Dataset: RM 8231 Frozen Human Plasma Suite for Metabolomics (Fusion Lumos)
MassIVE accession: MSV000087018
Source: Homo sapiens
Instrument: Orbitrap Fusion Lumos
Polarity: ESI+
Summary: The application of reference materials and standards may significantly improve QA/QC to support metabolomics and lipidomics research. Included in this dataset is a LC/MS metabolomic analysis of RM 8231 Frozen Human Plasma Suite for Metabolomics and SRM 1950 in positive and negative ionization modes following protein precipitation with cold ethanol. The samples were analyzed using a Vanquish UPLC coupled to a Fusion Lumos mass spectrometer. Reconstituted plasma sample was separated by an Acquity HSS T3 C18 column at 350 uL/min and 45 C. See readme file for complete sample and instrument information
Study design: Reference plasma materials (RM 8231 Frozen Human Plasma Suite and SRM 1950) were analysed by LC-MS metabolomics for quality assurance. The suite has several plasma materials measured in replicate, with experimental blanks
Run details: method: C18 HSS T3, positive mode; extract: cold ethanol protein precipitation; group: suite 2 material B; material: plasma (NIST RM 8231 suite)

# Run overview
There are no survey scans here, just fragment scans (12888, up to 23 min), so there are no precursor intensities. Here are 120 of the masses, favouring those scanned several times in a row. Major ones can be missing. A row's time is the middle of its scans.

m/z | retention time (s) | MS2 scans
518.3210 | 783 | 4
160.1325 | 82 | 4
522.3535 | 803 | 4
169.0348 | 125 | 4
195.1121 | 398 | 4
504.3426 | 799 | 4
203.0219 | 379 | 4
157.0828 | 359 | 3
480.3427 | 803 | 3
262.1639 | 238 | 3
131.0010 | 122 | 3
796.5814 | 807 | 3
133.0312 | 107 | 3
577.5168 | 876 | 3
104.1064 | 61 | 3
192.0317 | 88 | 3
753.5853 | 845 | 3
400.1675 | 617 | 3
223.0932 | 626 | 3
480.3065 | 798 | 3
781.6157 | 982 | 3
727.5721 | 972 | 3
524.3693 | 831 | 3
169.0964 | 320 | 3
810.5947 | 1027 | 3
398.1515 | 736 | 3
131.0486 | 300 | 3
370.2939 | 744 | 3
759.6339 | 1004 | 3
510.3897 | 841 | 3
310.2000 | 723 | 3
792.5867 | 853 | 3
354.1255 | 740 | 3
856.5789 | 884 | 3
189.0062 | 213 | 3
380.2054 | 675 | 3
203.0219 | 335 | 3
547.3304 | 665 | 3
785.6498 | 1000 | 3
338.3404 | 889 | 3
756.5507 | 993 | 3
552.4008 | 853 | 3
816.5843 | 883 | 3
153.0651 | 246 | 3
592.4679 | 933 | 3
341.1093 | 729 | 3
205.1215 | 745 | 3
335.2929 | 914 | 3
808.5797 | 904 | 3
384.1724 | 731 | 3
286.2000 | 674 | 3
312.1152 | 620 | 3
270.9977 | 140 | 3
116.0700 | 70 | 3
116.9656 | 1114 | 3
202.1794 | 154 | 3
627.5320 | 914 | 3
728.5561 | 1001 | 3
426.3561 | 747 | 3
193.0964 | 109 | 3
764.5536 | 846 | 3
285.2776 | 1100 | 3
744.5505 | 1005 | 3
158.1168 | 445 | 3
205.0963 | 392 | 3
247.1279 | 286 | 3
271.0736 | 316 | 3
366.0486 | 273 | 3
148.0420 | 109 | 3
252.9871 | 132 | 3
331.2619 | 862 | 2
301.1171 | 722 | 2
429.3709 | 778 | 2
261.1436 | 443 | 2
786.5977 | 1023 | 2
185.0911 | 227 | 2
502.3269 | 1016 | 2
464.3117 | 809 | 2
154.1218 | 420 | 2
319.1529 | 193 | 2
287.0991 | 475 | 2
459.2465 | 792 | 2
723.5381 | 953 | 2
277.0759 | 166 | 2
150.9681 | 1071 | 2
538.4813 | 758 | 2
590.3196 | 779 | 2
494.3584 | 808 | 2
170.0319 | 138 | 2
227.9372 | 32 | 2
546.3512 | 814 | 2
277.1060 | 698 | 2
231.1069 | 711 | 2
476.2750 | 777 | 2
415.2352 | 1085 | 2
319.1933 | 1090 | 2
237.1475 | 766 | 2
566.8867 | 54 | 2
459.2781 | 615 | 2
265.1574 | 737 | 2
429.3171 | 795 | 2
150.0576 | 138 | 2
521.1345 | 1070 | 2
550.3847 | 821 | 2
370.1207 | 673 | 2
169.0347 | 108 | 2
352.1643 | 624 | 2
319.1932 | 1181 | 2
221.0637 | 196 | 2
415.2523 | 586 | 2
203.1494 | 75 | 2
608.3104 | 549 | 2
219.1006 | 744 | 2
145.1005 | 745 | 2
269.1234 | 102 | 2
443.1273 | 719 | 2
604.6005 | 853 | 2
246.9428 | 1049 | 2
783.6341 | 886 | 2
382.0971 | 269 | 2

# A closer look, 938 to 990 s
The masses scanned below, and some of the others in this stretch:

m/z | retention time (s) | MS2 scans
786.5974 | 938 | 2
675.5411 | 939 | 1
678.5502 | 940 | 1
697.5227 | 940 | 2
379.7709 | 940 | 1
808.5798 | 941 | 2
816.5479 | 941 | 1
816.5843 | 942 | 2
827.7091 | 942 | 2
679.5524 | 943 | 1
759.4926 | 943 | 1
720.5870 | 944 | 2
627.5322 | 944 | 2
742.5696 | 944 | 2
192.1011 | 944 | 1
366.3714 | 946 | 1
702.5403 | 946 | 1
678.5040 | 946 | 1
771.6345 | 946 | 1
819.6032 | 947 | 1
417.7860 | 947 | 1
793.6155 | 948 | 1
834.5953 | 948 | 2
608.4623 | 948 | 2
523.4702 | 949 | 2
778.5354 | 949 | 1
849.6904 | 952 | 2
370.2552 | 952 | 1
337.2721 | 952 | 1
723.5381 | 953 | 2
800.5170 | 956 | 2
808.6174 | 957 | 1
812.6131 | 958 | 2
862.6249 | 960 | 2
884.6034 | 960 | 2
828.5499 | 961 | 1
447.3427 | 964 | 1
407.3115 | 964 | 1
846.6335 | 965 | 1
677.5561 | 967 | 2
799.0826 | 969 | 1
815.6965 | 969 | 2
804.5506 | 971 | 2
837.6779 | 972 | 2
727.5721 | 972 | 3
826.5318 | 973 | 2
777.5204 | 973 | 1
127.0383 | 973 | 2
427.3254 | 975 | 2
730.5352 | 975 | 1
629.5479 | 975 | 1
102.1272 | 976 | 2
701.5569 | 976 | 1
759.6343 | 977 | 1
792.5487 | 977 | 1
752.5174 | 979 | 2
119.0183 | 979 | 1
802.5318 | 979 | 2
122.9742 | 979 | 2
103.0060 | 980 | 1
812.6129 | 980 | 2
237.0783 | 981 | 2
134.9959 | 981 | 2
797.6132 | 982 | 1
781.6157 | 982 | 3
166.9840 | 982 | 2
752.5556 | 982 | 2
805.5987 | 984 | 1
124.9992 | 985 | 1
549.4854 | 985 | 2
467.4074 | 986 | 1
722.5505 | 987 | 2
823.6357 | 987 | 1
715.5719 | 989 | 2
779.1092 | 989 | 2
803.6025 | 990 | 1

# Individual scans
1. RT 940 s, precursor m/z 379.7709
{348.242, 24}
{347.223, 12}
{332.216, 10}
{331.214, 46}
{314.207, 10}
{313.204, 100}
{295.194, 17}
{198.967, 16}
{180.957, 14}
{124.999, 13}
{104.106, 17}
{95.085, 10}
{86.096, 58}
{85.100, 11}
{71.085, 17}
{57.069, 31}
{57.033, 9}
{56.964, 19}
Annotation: By mass alone: 104.106 C5H14NO+, 95.085 C7H11+, 86.096 C5H12N+, 85.100 C6H13+, 71.085 C5H11+, 57.069 C4H9+, 57.033 C3H5O+. Possible markers: 104.106 (choline).

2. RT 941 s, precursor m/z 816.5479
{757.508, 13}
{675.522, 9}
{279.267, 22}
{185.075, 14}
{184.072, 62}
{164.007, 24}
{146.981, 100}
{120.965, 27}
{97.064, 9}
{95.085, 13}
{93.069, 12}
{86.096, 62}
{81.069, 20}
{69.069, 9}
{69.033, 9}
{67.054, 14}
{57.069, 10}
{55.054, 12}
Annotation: Best ion formula, uncertain: C45H80NNaO8P+. Estimated probability 0.83. Class: Glycerophospholipids. Another ion of the same compound would help confirm this.
Peak assignments: 55.054 C4H7+ | 57.069 C4H9+ | 67.054 C5H7+ | 69.033 C4H5O+ | 69.069 C5H9+ | 81.069 C6H9+ | 86.096 C5H12N+ | 93.069 C7H9+ | 95.085 C7H11+ | 97.064 C6H9O+ | 146.981 C2H5NaO4P+ | 164.007 C2H8NNaO4P+ | 279.267 C19H35O+

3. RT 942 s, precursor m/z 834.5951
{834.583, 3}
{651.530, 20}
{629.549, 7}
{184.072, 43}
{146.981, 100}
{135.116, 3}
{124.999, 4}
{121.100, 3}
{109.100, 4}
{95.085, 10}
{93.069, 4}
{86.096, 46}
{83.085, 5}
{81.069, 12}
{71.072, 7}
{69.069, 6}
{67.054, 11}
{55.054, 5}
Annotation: Likely formula C46H86NO8P ([M+Na]+, ion C46H86NNaO8P+). Estimated probability 0.83. Class: Glycerophospholipids.
Peak assignments: 55.054 C4H7+ | 67.054 C5H7+ | 69.069 C5H9+ | 81.069 C6H9+ | 83.085 C6H11+ | 86.096 C5H12N+ | 95.085 C7H11+ | 109.100 C8H13+ | 146.981 C2H5NaO4P+ | 651.530 C43H71O4+ | 834.583 C46H86NNaO8P+ (precursor)

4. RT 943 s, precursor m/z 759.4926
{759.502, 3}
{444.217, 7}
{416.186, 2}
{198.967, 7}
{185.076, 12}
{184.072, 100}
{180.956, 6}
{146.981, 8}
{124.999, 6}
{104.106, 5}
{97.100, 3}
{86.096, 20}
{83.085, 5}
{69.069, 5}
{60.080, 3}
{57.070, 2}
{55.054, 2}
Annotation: By mass alone: 104.106 C5H14NO+, 86.096 C5H12N+.

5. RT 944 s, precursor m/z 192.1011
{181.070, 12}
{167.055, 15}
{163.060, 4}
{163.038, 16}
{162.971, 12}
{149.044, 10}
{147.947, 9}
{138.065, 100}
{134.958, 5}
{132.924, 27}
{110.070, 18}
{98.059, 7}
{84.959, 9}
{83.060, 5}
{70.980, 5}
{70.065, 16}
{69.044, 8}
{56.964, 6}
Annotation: By mass alone: 138.065 C6H8N3O+, 98.059 C5H8NO+, 83.060 C4H7N2+, 70.065 C4H8N+, 69.044 C3H5N2+. Possible markers: 70.065 (proline immonium).

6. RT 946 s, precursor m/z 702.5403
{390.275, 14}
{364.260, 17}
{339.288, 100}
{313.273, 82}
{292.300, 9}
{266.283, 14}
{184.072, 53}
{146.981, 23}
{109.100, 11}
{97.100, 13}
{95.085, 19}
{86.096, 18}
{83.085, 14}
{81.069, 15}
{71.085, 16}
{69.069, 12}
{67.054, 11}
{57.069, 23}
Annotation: Ion formula C39H77NO7P+; adduct and structure open. Estimated probability 1.00. Class: Glycerophospholipids.
Peak assignments: 57.069 C4H9+ | 67.054 C5H7+ | 69.069 C5H9+ | 71.085 C5H11+ | 81.069 C6H9+ | 83.085 C6H11+ | 86.096 C5H12N+ | 95.085 C7H11+ | 97.100 C7H13+ | 109.100 C8H13+ | 184.072 C5H15NO4P+ | 266.283 C18H36N+ | 364.260 C25H34NO+ | 390.275 C20H41NO4P+

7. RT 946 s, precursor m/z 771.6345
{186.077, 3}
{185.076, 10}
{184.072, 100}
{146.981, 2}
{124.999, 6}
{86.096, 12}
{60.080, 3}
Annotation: [M+H]+ of SM 39:2;O2, C44H87N2O6P. Estimated probability 0.97.
Peak assignments: 86.096 C5H12N+ | 124.999 C2H6O4P+ | 184.072 C5H15NO4P+

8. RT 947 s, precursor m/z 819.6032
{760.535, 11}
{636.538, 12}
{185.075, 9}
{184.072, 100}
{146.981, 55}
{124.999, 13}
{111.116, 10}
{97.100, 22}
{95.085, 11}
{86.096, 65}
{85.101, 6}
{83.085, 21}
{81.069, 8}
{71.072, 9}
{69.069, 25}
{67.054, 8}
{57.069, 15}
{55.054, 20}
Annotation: Tentatively the lipid PC O-40:7 (C48H84NO7P, [M+H]+). What was isolated is the M+1 isotope of that ion. Estimated probability 0.62.

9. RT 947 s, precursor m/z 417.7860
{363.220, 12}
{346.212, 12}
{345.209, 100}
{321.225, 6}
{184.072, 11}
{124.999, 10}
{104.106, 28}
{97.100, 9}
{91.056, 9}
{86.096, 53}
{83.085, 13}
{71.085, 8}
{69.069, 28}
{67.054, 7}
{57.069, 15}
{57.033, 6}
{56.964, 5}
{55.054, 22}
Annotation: By mass alone: 104.106 C5H14NO+, 97.100 C7H13+, 86.096 C5H12N+, 83.085 C6H11+, 71.085 C5H11+, 69.069 C5H9+, 67.054 C5H7+, 57.069 C4H9+, 57.033 C3H5O+, 55.054 C4H7+. Possible markers: 104.106 (choline).

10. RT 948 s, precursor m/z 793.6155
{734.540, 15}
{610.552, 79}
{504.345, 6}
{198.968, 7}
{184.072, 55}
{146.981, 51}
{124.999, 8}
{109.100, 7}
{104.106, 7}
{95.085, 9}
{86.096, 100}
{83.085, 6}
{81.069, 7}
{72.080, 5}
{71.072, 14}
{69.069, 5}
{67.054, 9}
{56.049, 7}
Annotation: Appears at about the same time as scan 7, and together they fit one molecule, C44H87N2O6P, as [M+H]+ there and [M+Na]+ here. Likely the lipid SM 39:2;O2 (C44H87N2O6P, [M+Na]+). Another ion of the same compound would help confirm this. Estimated probability 0.89.
Peak assignments: 56.049 C3H6N+ | 67.054 C5H7+ | 69.069 C5H9+ | 72.080 C4H10N+ | 81.069 C6H9+ | 83.085 C6H11+ | 86.096 C5H12N+ | 95.085 C7H11+ | 104.106 C5H14NO+ | 109.100 C8H13+ | 146.981 C2H5NaO4P+ | 610.552 C41H72NO2+ | 734.540 C41H78NNaO6P+ loss of C3H9N

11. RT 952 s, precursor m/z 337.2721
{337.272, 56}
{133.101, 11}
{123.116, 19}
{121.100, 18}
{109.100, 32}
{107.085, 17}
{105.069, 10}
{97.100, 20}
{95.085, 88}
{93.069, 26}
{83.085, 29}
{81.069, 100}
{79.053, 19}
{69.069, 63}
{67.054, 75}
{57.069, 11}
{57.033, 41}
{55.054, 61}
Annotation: Likely the lipid MG 18:2 (C21H38O4, [M+H-H2O]+). Estimated probability 0.70.
Peak assignments: 55.054 C4H7+ | 57.033 C3H5O+ | 57.069 C4H9+ | 67.054 C5H7+ | 69.069 C5H9+ | 79.053 C6H7+ | 81.069 C6H9+ | 83.085 C6H11+ | 93.069 C7H9+ | 95.085 C7H11+ | 97.100 C7H13+ | 105.069 C8H9+ | 107.085 C8H11+ | 109.100 C8H13+ | 121.100 C9H13+ | 123.116 C9H15+ | 133.101 C10H13+ | 337.272 C21H37O3+ (precursor)

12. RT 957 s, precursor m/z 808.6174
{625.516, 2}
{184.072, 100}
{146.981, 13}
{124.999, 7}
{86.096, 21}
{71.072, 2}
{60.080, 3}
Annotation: Best ion formula, uncertain: C47H87NO7P+.
Peak assignments: 86.096 C5H12N+ | 124.999 C2H6O4P+ | 184.072 C5H15NO4P+

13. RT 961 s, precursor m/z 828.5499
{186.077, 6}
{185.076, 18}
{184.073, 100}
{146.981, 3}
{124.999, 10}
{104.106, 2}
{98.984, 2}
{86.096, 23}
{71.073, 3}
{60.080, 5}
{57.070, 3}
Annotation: Likely the lipid PC 40:9 (C48H78NO8P, [M+H]+). Estimated probability 0.85.
Peak assignments: 60.080 C3H10N+ | 86.096 C5H12N+ | 124.999 C2H6O4P+ | 184.073 C5H15NO4P+

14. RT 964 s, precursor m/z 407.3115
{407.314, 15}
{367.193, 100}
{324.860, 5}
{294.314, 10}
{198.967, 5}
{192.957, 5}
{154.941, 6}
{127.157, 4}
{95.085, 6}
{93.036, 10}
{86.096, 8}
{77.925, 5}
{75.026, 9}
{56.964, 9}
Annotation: By mass alone: 95.085 C7H11+, 86.096 C5H12N+.

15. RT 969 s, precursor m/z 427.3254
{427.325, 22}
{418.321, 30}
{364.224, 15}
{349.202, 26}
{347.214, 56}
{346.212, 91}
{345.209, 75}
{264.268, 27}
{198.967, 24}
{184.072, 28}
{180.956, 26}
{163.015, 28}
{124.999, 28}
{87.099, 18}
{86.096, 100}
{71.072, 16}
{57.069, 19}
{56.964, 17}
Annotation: By mass alone: 86.096 C5H12N+, 57.069 C4H9+.

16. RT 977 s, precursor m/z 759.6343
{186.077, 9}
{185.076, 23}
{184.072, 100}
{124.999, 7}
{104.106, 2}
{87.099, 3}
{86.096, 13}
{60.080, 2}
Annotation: Lipid: SM 38:1;O2 (C43H87N2O6P, [M+H]+). Sum composition; the individual chains are not resolved.
Peak assignments: 86.096 C5H12N+ | 124.999 C2H6O4P+ | 184.072 C5H15NO4P+

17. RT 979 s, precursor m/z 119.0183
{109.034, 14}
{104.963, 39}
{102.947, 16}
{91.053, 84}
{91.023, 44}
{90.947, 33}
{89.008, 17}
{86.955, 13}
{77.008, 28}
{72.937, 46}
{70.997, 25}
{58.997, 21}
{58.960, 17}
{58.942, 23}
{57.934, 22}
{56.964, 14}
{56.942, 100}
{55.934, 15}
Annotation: Likely inorganic or metal-containing ion. This scan alone may not settle the call. Estimated probability 0.78.

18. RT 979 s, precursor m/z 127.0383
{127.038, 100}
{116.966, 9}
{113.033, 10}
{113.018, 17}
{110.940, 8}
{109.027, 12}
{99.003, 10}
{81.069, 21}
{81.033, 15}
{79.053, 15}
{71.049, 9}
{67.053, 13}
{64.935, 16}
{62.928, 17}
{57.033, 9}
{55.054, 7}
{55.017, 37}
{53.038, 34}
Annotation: Ion formula C6H7O3+; adduct and structure open.

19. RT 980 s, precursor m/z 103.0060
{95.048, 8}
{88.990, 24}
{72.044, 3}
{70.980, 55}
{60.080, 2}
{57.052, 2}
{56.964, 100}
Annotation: Reads as calcium adduct ion (CaC2H7O2+). Estimated probability 0.87.

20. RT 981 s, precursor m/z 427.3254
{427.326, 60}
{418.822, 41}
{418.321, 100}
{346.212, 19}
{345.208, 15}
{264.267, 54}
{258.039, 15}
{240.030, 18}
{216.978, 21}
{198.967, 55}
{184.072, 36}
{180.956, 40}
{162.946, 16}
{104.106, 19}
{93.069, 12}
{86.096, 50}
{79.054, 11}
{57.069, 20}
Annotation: By mass alone: 104.106 C5H14NO+, 93.069 C7H9+, 86.096 C5H12N+, 79.054 C6H7+, 57.069 C4H9+. Possible markers: 104.106 (choline).

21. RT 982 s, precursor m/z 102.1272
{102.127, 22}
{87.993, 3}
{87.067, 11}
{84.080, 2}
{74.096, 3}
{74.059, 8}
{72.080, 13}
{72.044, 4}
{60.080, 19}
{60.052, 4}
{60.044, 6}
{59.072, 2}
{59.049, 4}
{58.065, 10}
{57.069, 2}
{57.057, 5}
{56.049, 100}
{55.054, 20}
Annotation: Likely formula C6H15N ([M+H]+, ion C6H16N+).

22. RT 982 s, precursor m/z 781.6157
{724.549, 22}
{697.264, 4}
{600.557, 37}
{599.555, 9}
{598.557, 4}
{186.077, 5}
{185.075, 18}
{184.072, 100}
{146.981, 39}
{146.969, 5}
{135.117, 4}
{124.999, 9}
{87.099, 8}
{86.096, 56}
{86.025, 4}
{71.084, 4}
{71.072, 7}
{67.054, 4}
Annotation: Elutes with scan 16, and together they fit one molecule, C43H87N2O6P, as [M+H]+ there and [M+Na]+ here. The ion is then C43H87N2NaO6P+.
Peak assignments: 67.054 C5H7+ | 86.096 C5H12N+ | 146.981 C2H5NaO4P+

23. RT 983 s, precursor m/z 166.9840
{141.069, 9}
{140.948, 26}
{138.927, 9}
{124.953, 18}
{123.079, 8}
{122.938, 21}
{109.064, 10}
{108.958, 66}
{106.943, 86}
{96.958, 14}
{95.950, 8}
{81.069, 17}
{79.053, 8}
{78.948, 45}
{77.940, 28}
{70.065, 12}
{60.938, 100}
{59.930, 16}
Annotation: Likely inorganic or metal-containing ion. Estimated probability 0.80.

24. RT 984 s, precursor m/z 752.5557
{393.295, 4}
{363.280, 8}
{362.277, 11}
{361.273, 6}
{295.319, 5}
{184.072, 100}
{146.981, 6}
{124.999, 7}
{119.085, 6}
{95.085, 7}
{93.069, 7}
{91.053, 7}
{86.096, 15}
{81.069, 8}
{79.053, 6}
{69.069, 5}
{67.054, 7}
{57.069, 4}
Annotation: Best ion formula, uncertain: C43H79NO7P+.
Peak assignments: 57.069 C4H9+ | 67.054 C5H7+ | 69.069 C5H9+ | 79.053 C6H7+ | 81.069 C6H9+ | 86.096 C5H12N+ | 91.053 C7H7+ | 93.069 C7H9+ | 95.085 C7H11+ | 119.085 C9H11+ | 124.999 C2H6O4P+ | 184.072 C5H15NO4P+

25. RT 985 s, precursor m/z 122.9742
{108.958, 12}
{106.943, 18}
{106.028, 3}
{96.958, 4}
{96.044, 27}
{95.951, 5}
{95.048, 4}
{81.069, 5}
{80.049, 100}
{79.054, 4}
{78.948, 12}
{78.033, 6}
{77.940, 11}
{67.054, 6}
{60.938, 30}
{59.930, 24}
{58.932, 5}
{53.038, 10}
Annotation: Unknown.

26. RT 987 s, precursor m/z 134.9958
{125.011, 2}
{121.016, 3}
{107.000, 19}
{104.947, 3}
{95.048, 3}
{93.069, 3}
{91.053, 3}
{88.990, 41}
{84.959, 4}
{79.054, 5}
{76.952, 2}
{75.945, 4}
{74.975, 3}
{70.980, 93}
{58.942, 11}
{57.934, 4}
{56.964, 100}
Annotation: Reads as calcium adduct ion (CaC2H7O4+). Estimated probability 0.93.

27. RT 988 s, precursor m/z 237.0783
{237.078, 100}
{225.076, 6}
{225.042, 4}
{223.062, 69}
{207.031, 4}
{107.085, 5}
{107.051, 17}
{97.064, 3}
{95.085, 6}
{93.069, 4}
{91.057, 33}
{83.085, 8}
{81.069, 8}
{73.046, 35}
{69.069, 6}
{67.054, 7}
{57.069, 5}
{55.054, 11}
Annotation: Likely siloxane background ion. Estimated probability 0.95.

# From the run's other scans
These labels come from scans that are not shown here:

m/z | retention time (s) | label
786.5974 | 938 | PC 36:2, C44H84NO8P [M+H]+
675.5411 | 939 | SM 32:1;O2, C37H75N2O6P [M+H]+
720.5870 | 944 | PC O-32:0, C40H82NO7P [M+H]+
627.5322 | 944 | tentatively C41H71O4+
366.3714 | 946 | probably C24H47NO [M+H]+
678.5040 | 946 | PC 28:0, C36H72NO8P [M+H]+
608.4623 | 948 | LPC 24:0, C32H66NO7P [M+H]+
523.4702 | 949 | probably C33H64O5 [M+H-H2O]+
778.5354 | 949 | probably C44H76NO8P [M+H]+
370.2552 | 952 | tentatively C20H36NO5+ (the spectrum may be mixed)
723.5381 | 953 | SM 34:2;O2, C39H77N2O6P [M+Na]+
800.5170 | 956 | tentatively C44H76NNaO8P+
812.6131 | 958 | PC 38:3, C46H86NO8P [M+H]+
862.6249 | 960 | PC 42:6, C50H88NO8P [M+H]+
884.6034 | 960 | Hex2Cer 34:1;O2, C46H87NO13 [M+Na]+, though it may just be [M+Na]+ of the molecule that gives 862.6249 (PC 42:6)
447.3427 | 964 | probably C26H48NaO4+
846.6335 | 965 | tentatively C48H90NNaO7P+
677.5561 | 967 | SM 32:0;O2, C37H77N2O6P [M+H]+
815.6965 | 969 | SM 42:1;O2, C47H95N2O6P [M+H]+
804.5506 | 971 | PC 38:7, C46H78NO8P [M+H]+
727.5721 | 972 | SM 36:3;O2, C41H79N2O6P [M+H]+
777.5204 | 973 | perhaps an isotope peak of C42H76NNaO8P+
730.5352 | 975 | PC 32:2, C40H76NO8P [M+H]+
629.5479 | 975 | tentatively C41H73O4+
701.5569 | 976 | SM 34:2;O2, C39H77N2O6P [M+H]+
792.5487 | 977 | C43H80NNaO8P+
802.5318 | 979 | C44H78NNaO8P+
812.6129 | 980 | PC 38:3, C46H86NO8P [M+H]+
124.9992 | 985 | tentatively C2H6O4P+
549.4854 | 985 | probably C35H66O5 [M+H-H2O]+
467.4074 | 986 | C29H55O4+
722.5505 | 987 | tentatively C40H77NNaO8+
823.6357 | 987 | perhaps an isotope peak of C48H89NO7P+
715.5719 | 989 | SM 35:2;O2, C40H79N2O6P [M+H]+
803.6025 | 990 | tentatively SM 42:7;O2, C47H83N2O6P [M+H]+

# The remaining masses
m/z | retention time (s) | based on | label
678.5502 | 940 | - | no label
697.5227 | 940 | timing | probably [M+Na]+ of the molecule that gives 675.5411 (SM 32:1;O2)
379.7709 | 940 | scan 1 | no label
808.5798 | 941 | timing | probably [M+Na]+ of the molecule that gives 786.5974 (PC 36:2)
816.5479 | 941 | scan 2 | tentatively C45H80NNaO8P+
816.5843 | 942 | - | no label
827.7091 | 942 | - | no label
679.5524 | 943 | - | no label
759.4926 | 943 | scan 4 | no label
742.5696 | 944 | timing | probably [M+Na]+ of the molecule that gives 720.5870 (PC O-32:0)
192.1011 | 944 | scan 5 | no label
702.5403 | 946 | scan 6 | C39H77NO7P+
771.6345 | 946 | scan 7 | SM 39:2;O2, C44H87N2O6P [M+H]+
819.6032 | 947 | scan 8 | perhaps an isotope peak of C48H85NO7P+
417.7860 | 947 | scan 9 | no label
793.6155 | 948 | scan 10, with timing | probably [M+Na]+ of the molecule that gives 771.6345 (SM 39:2;O2)
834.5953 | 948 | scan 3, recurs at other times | probably C46H86NO8P [M+Na]+ (perhaps background, or a peak's tail)
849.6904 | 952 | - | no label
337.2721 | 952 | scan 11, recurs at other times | likely MG 18:2, C21H38O4 [M+H-H2O]+ (perhaps background, or a peak's tail)
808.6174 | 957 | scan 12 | tentatively C47H87NO7P+
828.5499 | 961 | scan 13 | likely PC 40:9, C48H78NO8P [M+H]+
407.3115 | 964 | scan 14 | no label
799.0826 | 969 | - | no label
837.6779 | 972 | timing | probably [M+Na]+ of the molecule that gives 815.6965 (SM 42:1;O2)
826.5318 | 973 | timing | probably [M+Na]+ of the molecule that gives 804.5506 (PC 38:7)
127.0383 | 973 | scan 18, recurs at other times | probably C6H7O3+ (perhaps background, or a peak's tail)
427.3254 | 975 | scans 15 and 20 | no label
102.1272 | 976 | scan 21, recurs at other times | probably C6H15N [M+H]+ (perhaps background, or a peak's tail)
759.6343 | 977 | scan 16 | SM 38:1;O2, C43H87N2O6P [M+H]+
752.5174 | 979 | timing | probably [M+Na]+ of the molecule that gives 730.5352 (PC 32:2)
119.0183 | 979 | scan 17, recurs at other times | probably an inorganic or metal-containing ion (perhaps background, or a peak's tail)
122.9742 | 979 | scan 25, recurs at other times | no label (perhaps background, or a peak's tail)
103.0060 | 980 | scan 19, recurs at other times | probably a calcium adduct ion (perhaps background, or a peak's tail)
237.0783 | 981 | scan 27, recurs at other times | probably a siloxane background ion (perhaps background, or a peak's tail)
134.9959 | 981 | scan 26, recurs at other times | probably a calcium adduct ion (perhaps background, or a peak's tail)
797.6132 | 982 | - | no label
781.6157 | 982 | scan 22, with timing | probably [M+Na]+ of the molecule that gives 759.6343 (SM 38:1;O2)
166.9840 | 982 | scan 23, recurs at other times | probably an inorganic or metal-containing ion (perhaps background, or a peak's tail)
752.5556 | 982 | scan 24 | tentatively C43H79NO7P+
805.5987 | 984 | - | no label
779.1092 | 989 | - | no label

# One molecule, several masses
- At 938 s, 2 masses probably come from one molecule, PC 36:2 (C44H84NO8P): 786.5974 [M+H]+ and 808.5798 [M+Na]+.
- At 939 s, 2 masses probably come from one molecule, SM 32:1;O2 (C37H75N2O6P): 675.5411 [M+H]+ and 697.5227 [M+Na]+.
- At 944 s, 2 masses probably come from one molecule, PC O-32:0 (C40H82NO7P): 720.5870 [M+H]+ and 742.5696 [M+Na]+.
- At 946 s, 2 masses probably come from one molecule, SM 39:2;O2 (C44H87N2O6P): 771.6345 [M+H]+ and 793.6155 [M+Na]+.
- At 969 s, 2 masses probably come from one molecule, SM 42:1;O2 (C47H95N2O6P): 815.6965 [M+H]+ and 837.6779 [M+Na]+.
- At 971 s, 2 masses probably come from one molecule, PC 38:7 (C46H78NO8P): 804.5506 [M+H]+ and 826.5318 [M+Na]+.
- At 975 s, 2 masses probably come from one molecule, PC 32:2 (C40H76NO8P): 730.5352 [M+H]+ and 752.5174 [M+Na]+.
- At 977 s, 2 masses probably come from one molecule, SM 38:1;O2 (C43H87N2O6P): 759.6343 [M+H]+ and 781.6157 [M+Na]+.